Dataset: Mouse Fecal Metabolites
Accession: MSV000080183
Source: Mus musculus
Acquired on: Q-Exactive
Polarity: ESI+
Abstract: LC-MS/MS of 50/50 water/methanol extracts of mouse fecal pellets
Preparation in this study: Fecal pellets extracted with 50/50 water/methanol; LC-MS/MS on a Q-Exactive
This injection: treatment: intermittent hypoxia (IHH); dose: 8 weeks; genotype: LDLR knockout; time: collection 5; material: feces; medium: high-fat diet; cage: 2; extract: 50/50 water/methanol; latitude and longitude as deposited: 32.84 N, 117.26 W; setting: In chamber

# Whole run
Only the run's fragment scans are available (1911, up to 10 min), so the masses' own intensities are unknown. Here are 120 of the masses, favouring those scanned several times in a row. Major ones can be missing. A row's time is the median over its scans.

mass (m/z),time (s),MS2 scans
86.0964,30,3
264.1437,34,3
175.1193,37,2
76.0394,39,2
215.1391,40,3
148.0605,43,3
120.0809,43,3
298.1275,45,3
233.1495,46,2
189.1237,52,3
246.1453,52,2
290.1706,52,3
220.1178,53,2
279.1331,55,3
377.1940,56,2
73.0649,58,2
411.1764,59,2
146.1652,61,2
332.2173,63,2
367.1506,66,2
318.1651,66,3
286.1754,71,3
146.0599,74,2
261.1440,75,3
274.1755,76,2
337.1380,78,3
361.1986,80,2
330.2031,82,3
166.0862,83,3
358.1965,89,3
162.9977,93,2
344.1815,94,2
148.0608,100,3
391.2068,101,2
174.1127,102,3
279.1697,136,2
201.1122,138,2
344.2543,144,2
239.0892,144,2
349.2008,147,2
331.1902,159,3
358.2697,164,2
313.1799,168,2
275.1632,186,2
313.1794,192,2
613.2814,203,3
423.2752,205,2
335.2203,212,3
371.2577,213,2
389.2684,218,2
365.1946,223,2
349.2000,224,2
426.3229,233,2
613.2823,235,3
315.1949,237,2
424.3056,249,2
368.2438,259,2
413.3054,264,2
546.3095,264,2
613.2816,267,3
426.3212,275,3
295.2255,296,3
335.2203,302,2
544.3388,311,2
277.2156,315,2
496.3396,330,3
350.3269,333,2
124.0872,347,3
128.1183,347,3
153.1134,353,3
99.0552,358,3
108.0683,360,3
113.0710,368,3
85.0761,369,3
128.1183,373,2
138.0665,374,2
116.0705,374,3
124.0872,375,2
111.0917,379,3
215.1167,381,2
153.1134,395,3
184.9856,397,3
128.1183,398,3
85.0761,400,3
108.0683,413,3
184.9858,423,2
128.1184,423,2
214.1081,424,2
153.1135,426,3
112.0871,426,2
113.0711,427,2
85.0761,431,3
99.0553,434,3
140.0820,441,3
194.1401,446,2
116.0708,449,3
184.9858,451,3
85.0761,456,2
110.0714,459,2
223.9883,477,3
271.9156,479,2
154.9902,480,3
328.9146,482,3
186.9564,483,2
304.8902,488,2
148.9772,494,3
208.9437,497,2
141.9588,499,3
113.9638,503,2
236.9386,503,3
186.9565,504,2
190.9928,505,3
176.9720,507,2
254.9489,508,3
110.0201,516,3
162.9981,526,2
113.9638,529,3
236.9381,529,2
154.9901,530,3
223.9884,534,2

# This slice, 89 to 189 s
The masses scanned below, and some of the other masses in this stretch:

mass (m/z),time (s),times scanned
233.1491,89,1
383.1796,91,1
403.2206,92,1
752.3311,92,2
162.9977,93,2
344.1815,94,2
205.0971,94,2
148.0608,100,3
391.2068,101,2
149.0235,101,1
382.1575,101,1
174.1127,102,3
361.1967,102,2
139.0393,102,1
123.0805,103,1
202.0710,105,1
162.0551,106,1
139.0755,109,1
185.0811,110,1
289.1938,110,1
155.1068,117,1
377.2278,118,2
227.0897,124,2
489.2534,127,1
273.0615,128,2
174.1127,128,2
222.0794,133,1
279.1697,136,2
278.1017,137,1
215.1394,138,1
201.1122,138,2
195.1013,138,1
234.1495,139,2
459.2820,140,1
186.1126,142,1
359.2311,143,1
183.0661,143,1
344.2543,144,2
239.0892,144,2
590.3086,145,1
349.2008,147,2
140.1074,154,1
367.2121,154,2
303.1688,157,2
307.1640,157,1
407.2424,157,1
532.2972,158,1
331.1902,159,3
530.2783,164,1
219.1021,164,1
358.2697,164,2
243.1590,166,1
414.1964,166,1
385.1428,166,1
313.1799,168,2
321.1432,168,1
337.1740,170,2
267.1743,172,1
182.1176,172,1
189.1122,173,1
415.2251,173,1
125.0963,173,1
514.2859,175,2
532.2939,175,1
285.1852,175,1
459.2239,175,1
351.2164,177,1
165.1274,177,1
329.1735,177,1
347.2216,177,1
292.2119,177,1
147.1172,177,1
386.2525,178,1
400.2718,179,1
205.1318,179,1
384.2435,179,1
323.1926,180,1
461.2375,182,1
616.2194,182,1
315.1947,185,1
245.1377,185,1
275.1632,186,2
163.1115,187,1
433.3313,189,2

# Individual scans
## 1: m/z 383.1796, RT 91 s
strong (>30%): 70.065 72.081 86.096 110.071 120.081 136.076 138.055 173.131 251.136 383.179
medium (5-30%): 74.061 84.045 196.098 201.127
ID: Mass differences fit C5H8O4 to 251.136. By mass alone: 120.081 C8H10N+, 86.096 C5H12N+, 84.045 C4H6NO+, 74.061 C3H8NO+, 72.081 C4H10N+, 70.065 C4H8N+. Often a marker: 120.081 (phenylalanine immonium), 86.096 (leucine or isoleucine immonium), 84.045 (glutamate or glutamine fragment); isomers are possible.

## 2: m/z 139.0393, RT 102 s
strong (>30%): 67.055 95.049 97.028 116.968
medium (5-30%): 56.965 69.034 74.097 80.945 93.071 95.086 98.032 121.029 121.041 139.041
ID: Ion formula C7H7O3+; adduct and structure open.
Peak assignments:
  67.055 = C5H7+ (C2O3 lost)
  69.034 = C4H5O+ (C3H2O2 lost)
  95.049 = C6H7O+ (CO2 lost)
  97.028 = C5H5O2+ (C2H2O lost)
  121.029 = C7H5O2+ (H2O lost)

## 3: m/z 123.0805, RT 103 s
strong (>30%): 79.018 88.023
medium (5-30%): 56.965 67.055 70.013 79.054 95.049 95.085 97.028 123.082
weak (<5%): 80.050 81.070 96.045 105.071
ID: Likely formula C8H10O ([M+H]+, ion C8H11O+).
Peak assignments:
  67.055 = C5H7+ (C3H4O lost)
  79.018 = C5H3O+ (C3H8 lost)
  79.054 = C6H7+ (C2H4O lost)
  81.070 = C6H9+ (C2H2O lost)
  95.049 = C6H7O+ (C2H4 lost)
  95.085 = C7H11+ (CO lost)
  105.071 = C8H9+ (H2O lost)
  123.082 = precursor

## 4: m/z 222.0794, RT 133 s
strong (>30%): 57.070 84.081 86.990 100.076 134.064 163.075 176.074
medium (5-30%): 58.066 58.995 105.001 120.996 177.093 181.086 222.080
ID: Best ion formula, uncertain: C8H16NO4S+.
Peak assignments:
  57.070 = C4H9+ (C4H7NO4S lost)
  58.066 = C3H8N+ (C5H8O4S lost)
  58.995 = C2H3S+ (C6H13NO4 lost)
  84.081 = C5H10N+ (C3H6O4S lost)
  86.990 = C3H3OS+ (C5H13NO3 lost)
  100.076 = C5H10NO+ (C3H6O3S lost)
  105.001 = C3H5O2S+ (C5H11NO2 lost)
  120.996 = C3H5O3S+ (C5H11NO lost)
  134.064 = C5H12NOS+ (C3H4O3 lost)
  176.074 = C7H14NO2S+ (CH2O2 lost)
  222.080 = precursor
Possible structures for C8H15NO4S [M+H]+ (probability):
  32% N-Acetyl-S- (3-hydroxypropyl)-cysteine, CC(=O)NC(CSCCCO)C(=O)O
  68% other

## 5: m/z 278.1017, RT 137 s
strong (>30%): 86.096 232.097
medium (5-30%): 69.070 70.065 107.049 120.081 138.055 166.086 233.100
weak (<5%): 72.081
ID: Ion formula C14H16NO5+; adduct and structure open.

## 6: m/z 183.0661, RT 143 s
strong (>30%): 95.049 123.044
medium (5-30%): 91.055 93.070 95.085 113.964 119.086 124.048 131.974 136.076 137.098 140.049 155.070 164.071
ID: Mass differences fit CO to 155.070, C2H4O2 to 123.044. By mass alone: 95.085 C7H11+, 93.070 C7H9+, 91.055 C7H7+.

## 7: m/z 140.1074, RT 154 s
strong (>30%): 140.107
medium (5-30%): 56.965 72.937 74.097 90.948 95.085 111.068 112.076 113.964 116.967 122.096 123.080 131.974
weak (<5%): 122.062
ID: Ion formula C8H14NO+; adduct and structure open.
Peak assignments:
  74.097 = C4H12N+ (C4H2O lost)
  95.085 = C7H11+ (CH3NO lost)
  112.076 = C6H10NO+ (C2H4 lost)
  122.096 = C8H12N+ (H2O lost)
  123.080 = C8H11O+ (NH3 lost)
  140.107 = precursor

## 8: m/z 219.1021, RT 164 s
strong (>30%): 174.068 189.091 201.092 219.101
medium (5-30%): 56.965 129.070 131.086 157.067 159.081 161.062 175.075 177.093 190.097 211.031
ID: Ion formula C13H15O3+; adduct and structure open.
Peak assignments:
  129.070 = C10H9+ (C3H6O3 lost)
  131.086 = C10H11+ (C3H4O3 lost)
  159.081 = C11H11O+ (C2H4O2 lost)
  174.068 = C11H10O2+•
  175.075 = C11H11O2+ (C2H4O lost)
  189.091 = C12H13O2+ (CH2O lost)
  190.097 = C12H14O2+•
  201.092 = C13H13O2+ (H2O lost)
  219.101 = precursor

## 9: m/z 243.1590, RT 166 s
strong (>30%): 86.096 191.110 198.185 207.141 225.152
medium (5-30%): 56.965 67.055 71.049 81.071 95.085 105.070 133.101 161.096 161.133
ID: By mass alone: 95.085 C7H11+, 86.096 C5H12N+, 81.071 C6H9+, 67.055 C5H7+. Often a marker: 86.096 (leucine or isoleucine immonium); isomers are possible.

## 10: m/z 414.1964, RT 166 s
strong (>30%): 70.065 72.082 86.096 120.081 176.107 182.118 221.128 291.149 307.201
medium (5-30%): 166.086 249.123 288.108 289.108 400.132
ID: By mass alone: 120.081 C8H10N+, 86.096 C5H12N+, 72.082 C4H10N+, 70.065 C4H8N+. Often a marker: 120.081 (phenylalanine immonium), 86.096 (leucine or isoleucine immonium), 70.065 (proline immonium); isomers are possible.

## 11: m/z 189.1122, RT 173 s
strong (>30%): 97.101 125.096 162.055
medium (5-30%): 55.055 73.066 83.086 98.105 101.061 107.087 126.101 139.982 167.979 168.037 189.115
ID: Likely formula C9H16O4 ([M+H]+, ion C9H17O4+). Likely class: Fatty Acyls.
Peak assignments:
  55.055 = C4H7+ (C5H10O4 lost)
  73.066 = C4H9O+ (C5H8O3 lost)
  83.086 = C6H11+ (C3H6O4 lost)
  97.101 = C7H13+ (C2H4O4 lost)
  101.061 = C5H9O2+ (C4H8O2 lost)
  107.087 = C8H11+
  125.096 = C8H13O+ (CH2O2 + H2O lost)
Possible structures for C9H16O4 [M+H]+ (probability):
  22% Azelaic acid, O=C(O)CCCCCCCC(=O)O
  78% other

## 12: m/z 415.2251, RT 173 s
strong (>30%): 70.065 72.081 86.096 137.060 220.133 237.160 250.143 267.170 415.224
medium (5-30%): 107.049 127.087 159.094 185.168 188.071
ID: Best ion formula, uncertain: C23H31N2O5+. This scan alone may not settle the call.
Peak assignments:
  70.065 = C4H8N+
  72.081 = C4H10N+
  86.096 = C5H12N+
  107.049 = C7H7O+
  127.087 = C6H11N2O+
  137.060 = C8H9O2+
  188.071 = C11H10NO2+
  220.133 = C13H18NO2+ (C10H13NO3 lost)
  237.160 = C13H21N2O2+ (C10H10O3 lost)
  250.143 = C14H20NO3+ (C9H11NO2 lost)
  267.170 = C14H23N2O3+ (C9H8O2 lost)
  415.224 = precursor

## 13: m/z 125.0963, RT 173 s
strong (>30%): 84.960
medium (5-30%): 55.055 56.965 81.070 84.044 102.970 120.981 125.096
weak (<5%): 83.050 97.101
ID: Likely formula C8H12O ([M+H]+, ion C8H13O+). Some main peaks are unassigned, so the spectrum may be mixed.

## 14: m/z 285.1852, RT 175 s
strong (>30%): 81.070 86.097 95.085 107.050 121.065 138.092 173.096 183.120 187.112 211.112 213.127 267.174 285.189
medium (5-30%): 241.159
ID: Mass differences fit H2O to 267.174. By mass alone: 107.050 C7H7O+, 95.085 C7H11+, 86.097 C5H12N+, 81.070 C6H9+. Often a marker: 86.097 (leucine or isoleucine immonium); isomers are possible.

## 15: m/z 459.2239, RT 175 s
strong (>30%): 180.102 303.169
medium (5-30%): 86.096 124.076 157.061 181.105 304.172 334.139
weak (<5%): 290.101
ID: Ranked ion formulas (unconfirmed): C23H31N4O6+, score 0.13. By mass alone: 86.096 C5H12N+.

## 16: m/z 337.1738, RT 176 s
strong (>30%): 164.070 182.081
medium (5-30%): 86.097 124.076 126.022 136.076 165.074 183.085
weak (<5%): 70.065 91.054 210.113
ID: Best ion formula, uncertain: C17H25N2O5+. This scan alone may not settle the call.
Peak assignments:
  70.065 = C4H8N+
  86.097 = C5H12N+
  91.054 = C7H7+
  124.076 = C7H10NO+
  136.076 = C8H10NO+
  164.070 = C9H10NO2+ (C8H15NO3 lost)
  182.081 = C9H12NO3+ (C8H13NO2 lost)
  210.113 = C11H16NO3+ (C6H9NO2 lost)

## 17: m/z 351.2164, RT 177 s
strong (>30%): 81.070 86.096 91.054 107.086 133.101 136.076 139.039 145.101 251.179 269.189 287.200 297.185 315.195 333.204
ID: Mass differences fit H2O to 333.204, 2 H2O to 315.195, 3 H2O to 297.185, CH2O2 + H2O to 287.200. By mass alone: 145.101 C11H13+, 133.101 C10H13+, 107.086 C8H11+, 91.054 C7H7+, 86.096 C5H12N+, 81.070 C6H9+. Often a marker: 91.054 (benzyl or tropylium), 86.096 (leucine or isoleucine immonium); isomers are possible.

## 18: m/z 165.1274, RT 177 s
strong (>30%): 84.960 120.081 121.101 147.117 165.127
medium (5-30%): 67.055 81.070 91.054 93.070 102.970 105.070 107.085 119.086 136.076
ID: Mass differences fit H2O to 147.117, C2H6O to 119.086. By mass alone: 147.117 C11H15+, 121.101 C9H13+, 120.081 C8H10N+, 119.086 C9H11+, 107.085 C8H11+, 105.070 C8H9+, 93.070 C7H9+, 91.054 C7H7+, 81.070 C6H9+, 67.055 C5H7+. Often a marker: 120.081 (phenylalanine immonium); isomers are possible.

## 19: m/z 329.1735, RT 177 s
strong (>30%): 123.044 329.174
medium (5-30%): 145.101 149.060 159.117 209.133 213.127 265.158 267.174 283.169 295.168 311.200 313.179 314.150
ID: Best ion formula, uncertain: C20H25O4+. This scan alone may not settle the call.
Peak assignments:
  123.044 = C7H7O2+
  145.101 = C11H13+ (C9H12O4 lost)
  149.060 = C9H9O2+ (C11H16O2 lost)
  159.117 = C12H15+ (C8H10O4 lost)
  209.133 = C16H17+ (C4H8O4 lost)
  213.127 = C15H17O+ (C5H8O3 lost)
  265.158 = C19H21O+ (CH2O2 + H2O lost)
  267.174 = C19H23O+ (CH2O3 lost)
  283.169 = C19H23O2+ (CH2O2 lost)
  314.150 = C19H22O4+•
  329.174 = precursor

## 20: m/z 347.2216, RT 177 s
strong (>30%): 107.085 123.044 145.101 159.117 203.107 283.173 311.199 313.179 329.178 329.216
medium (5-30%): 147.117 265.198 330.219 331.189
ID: Likely formula C21H30O4 ([M+H]+, ion C21H31O4+).
Peak assignments:
  107.085 = C8H11+
  123.044 = C7H7O2+
  145.101 = C11H13+
  147.117 = C11H15+
  159.117 = C12H15+ (C9H16O4 lost)
  203.107 = C13H15O2+ (C8H16O2 lost)
  311.199 = C21H27O2+ (2 H2O lost)
  313.179 = C20H25O3+
  331.189 = C20H27O4+ (CH4 lost)

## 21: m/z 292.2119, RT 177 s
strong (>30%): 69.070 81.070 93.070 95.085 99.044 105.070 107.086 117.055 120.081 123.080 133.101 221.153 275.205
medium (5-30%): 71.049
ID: Best ion formula, uncertain: C14H30NO5+. This ion alone may not settle the call.
Peak assignments:
  69.070 = C5H9+
  71.049 = C4H7O+
  81.070 = C6H9+
  93.070 = C7H9+
  95.085 = C7H11+
  99.044 = C5H7O2+
  105.070 = C8H9+
  107.086 = C8H11+
  117.055 = C5H9O3+ (C9H21NO2 lost)
  120.081 = C8H10N+
  123.080 = C8H11O+
  133.101 = C10H13+
  221.153 = C14H21O2+

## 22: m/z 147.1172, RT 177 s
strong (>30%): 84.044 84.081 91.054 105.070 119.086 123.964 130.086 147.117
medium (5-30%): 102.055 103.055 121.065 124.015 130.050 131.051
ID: Mass differences fit C2H4 to 119.086, C3H6 to 105.070, C4H8 to 91.054. By mass alone: 119.086 C9H11+, 105.070 C8H9+, 103.055 C8H7+, 91.054 C7H7+. Often a marker: 91.054 (benzyl or tropylium); isomers are possible.

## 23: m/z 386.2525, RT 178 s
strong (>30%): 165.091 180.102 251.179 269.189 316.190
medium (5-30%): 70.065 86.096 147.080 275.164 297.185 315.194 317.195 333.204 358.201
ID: Best ion formula, uncertain: C20H36NO6+.
Peak assignments:
  147.080 = C10H11O+
  165.091 = C10H13O2+
  180.102 = C10H14NO2+
  251.179 = C19H23+
  269.189 = C19H25O+
  275.164 = C17H23O3+
  297.185 = C20H25O2+
  315.194 = C20H27O3+
  316.190 = C19H26NO3+
  333.204 = C20H29O4+ (2 H2O + NH3 lost)

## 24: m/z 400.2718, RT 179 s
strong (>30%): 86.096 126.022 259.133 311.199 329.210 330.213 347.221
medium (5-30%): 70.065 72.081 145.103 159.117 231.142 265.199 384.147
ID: Best ion formula, uncertain: C21H38NO6+. This scan alone may not settle the call.
Peak assignments:
  159.117 = C12H15+
  265.199 = C13H29O5+ (C8H9NO lost)
  311.199 = C21H27O2+
  329.210 = C21H29O3+
  347.221 = C21H31O4+ (2 H2O + NH3 lost)

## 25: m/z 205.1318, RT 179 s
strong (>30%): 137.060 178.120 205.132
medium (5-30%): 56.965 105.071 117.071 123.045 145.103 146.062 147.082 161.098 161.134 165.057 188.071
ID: Best ion formula, uncertain: C10H18N2NaO+. This scan alone may not settle the call. Some main peaks are unassigned, so the spectrum may be mixed.

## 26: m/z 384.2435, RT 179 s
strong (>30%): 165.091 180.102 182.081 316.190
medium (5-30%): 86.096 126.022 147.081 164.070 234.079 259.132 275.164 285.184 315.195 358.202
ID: By mass alone: 86.096 C5H12N+. Often a marker: 86.096 (leucine or isoleucine immonium); isomers are possible.

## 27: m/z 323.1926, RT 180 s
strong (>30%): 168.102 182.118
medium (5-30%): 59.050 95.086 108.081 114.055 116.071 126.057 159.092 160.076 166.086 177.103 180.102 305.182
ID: Ranked ion formulas (unconfirmed): C12H27N4O6+, score 0.11. By mass alone: 116.071 C5H10NO2+, 114.055 C5H8NO2+, 108.081 C7H10N+, 95.086 C7H11+, 59.050 C3H7O+.

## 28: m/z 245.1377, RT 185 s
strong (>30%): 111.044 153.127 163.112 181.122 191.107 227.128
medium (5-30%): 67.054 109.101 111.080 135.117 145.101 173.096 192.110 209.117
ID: Likely formula C12H20O5 ([M+H]+, ion C12H21O5+).
Peak assignments:
  67.054 = C5H7+ (C7H14O5 lost)
  109.101 = C8H13+ (C4H8O5 lost)
  111.044 = C6H7O2+ (C6H14O3 lost)
  111.080 = C7H11O+ (C5H10O4 lost)
  135.117 = C10H15+ (C2H6O5 lost)
  145.101 = C11H13+
  153.127 = C10H17O+ (C2H4O4 lost)
  163.112 = C11H15O+
  173.096 = C12H13O+
  181.122 = C11H17O2+ (CH2O2 + H2O lost)
  191.107 = C12H15O2+ (3 H2O lost)
  209.117 = C12H17O3+ (2 H2O lost)
  227.128 = C12H19O4+ (H2O lost)
Possible structures for C12H20O5 [M+H]+ (probability):
  18% 4-Oxododecanedioic acid, O=C(O)CCCCCCCC(=O)CCC(=O)O
  82% other

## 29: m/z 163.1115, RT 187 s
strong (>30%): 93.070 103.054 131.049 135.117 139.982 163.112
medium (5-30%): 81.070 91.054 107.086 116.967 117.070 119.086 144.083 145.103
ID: Ion formula C11H15O+; adduct and structure open.
Peak assignments:
  81.070 = C6H9+ (C5H6O lost)
  91.054 = C7H7+ (C4H8O lost)
  93.070 = C7H9+ (C4H6O lost)
  103.054 = C8H7+ (C3H8O lost)
  107.086 = C8H11+ (C3H4O lost)
  117.070 = C9H9+ (C2H6O lost)
  119.086 = C9H11+ (C2H4O lost)
  135.117 = C10H15+ (CO lost)
  163.112 = precursor

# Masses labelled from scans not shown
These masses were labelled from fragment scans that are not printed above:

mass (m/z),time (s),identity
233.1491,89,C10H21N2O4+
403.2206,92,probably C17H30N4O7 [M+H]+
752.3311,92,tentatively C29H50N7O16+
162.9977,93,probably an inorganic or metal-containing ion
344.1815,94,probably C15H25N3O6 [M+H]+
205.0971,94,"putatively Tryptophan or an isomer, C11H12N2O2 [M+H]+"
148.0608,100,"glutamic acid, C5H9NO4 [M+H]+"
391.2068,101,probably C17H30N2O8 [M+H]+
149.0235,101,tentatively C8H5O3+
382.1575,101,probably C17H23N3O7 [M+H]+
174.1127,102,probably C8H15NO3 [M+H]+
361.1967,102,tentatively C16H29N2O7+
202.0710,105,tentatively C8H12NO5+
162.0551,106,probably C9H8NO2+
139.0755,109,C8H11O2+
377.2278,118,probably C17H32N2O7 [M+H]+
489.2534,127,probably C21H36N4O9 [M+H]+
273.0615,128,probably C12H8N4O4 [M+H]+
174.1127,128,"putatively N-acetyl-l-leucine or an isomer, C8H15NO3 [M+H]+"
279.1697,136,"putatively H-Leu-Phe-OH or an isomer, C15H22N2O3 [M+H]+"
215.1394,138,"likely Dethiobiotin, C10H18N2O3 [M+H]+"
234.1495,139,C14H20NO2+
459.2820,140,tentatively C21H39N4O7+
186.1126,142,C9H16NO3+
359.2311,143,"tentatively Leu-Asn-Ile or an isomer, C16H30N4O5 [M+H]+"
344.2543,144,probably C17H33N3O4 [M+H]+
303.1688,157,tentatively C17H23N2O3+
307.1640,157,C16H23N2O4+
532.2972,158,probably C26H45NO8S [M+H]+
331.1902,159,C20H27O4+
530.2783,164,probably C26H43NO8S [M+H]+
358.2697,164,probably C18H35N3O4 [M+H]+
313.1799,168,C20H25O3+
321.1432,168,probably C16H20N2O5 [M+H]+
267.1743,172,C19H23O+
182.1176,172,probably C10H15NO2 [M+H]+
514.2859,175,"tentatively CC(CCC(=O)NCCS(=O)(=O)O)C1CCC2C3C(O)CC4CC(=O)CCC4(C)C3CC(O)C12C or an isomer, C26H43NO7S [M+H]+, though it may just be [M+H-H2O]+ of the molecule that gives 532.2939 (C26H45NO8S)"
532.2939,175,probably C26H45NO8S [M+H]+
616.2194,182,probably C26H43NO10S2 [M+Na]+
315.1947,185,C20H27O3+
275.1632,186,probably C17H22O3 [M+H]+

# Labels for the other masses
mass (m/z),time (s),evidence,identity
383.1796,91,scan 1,unassigned
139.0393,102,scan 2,C7H7O3+
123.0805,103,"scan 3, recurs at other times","probably C8H10O [M+H]+ (perhaps background, or a peak's tail)"
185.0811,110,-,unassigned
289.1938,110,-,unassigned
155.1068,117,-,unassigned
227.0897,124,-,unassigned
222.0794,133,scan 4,tentatively C8H16NO4S+
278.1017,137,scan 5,probably C14H16NO5+
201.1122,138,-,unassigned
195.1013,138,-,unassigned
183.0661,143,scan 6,unassigned
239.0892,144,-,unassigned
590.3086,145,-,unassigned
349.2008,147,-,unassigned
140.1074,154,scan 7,C8H14NO+
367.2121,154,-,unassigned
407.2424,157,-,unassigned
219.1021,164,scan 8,C13H15O3+
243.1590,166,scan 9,unassigned
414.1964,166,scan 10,unassigned
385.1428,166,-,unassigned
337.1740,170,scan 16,tentatively C17H25N2O5+
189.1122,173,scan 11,probably C9H16O4 [M+H]+
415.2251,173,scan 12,tentatively C23H31N2O5+
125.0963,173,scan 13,probably C8H12O [M+H]+ (the spectrum may be mixed)
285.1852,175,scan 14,unassigned
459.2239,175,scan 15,unassigned
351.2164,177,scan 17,unassigned
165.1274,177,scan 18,unassigned
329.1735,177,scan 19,tentatively C20H25O4+
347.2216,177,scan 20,probably C21H30O4 [M+H]+
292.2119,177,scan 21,tentatively C14H30NO5+
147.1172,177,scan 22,unassigned
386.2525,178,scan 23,tentatively C20H36NO6+
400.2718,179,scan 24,tentatively C21H38NO6+
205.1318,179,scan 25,tentatively C10H18N2NaO+ (the spectrum may be mixed)
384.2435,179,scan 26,unassigned
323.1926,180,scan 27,unassigned
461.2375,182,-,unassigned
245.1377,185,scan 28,probably C12H20O5 [M+H]+
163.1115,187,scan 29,C11H15O+
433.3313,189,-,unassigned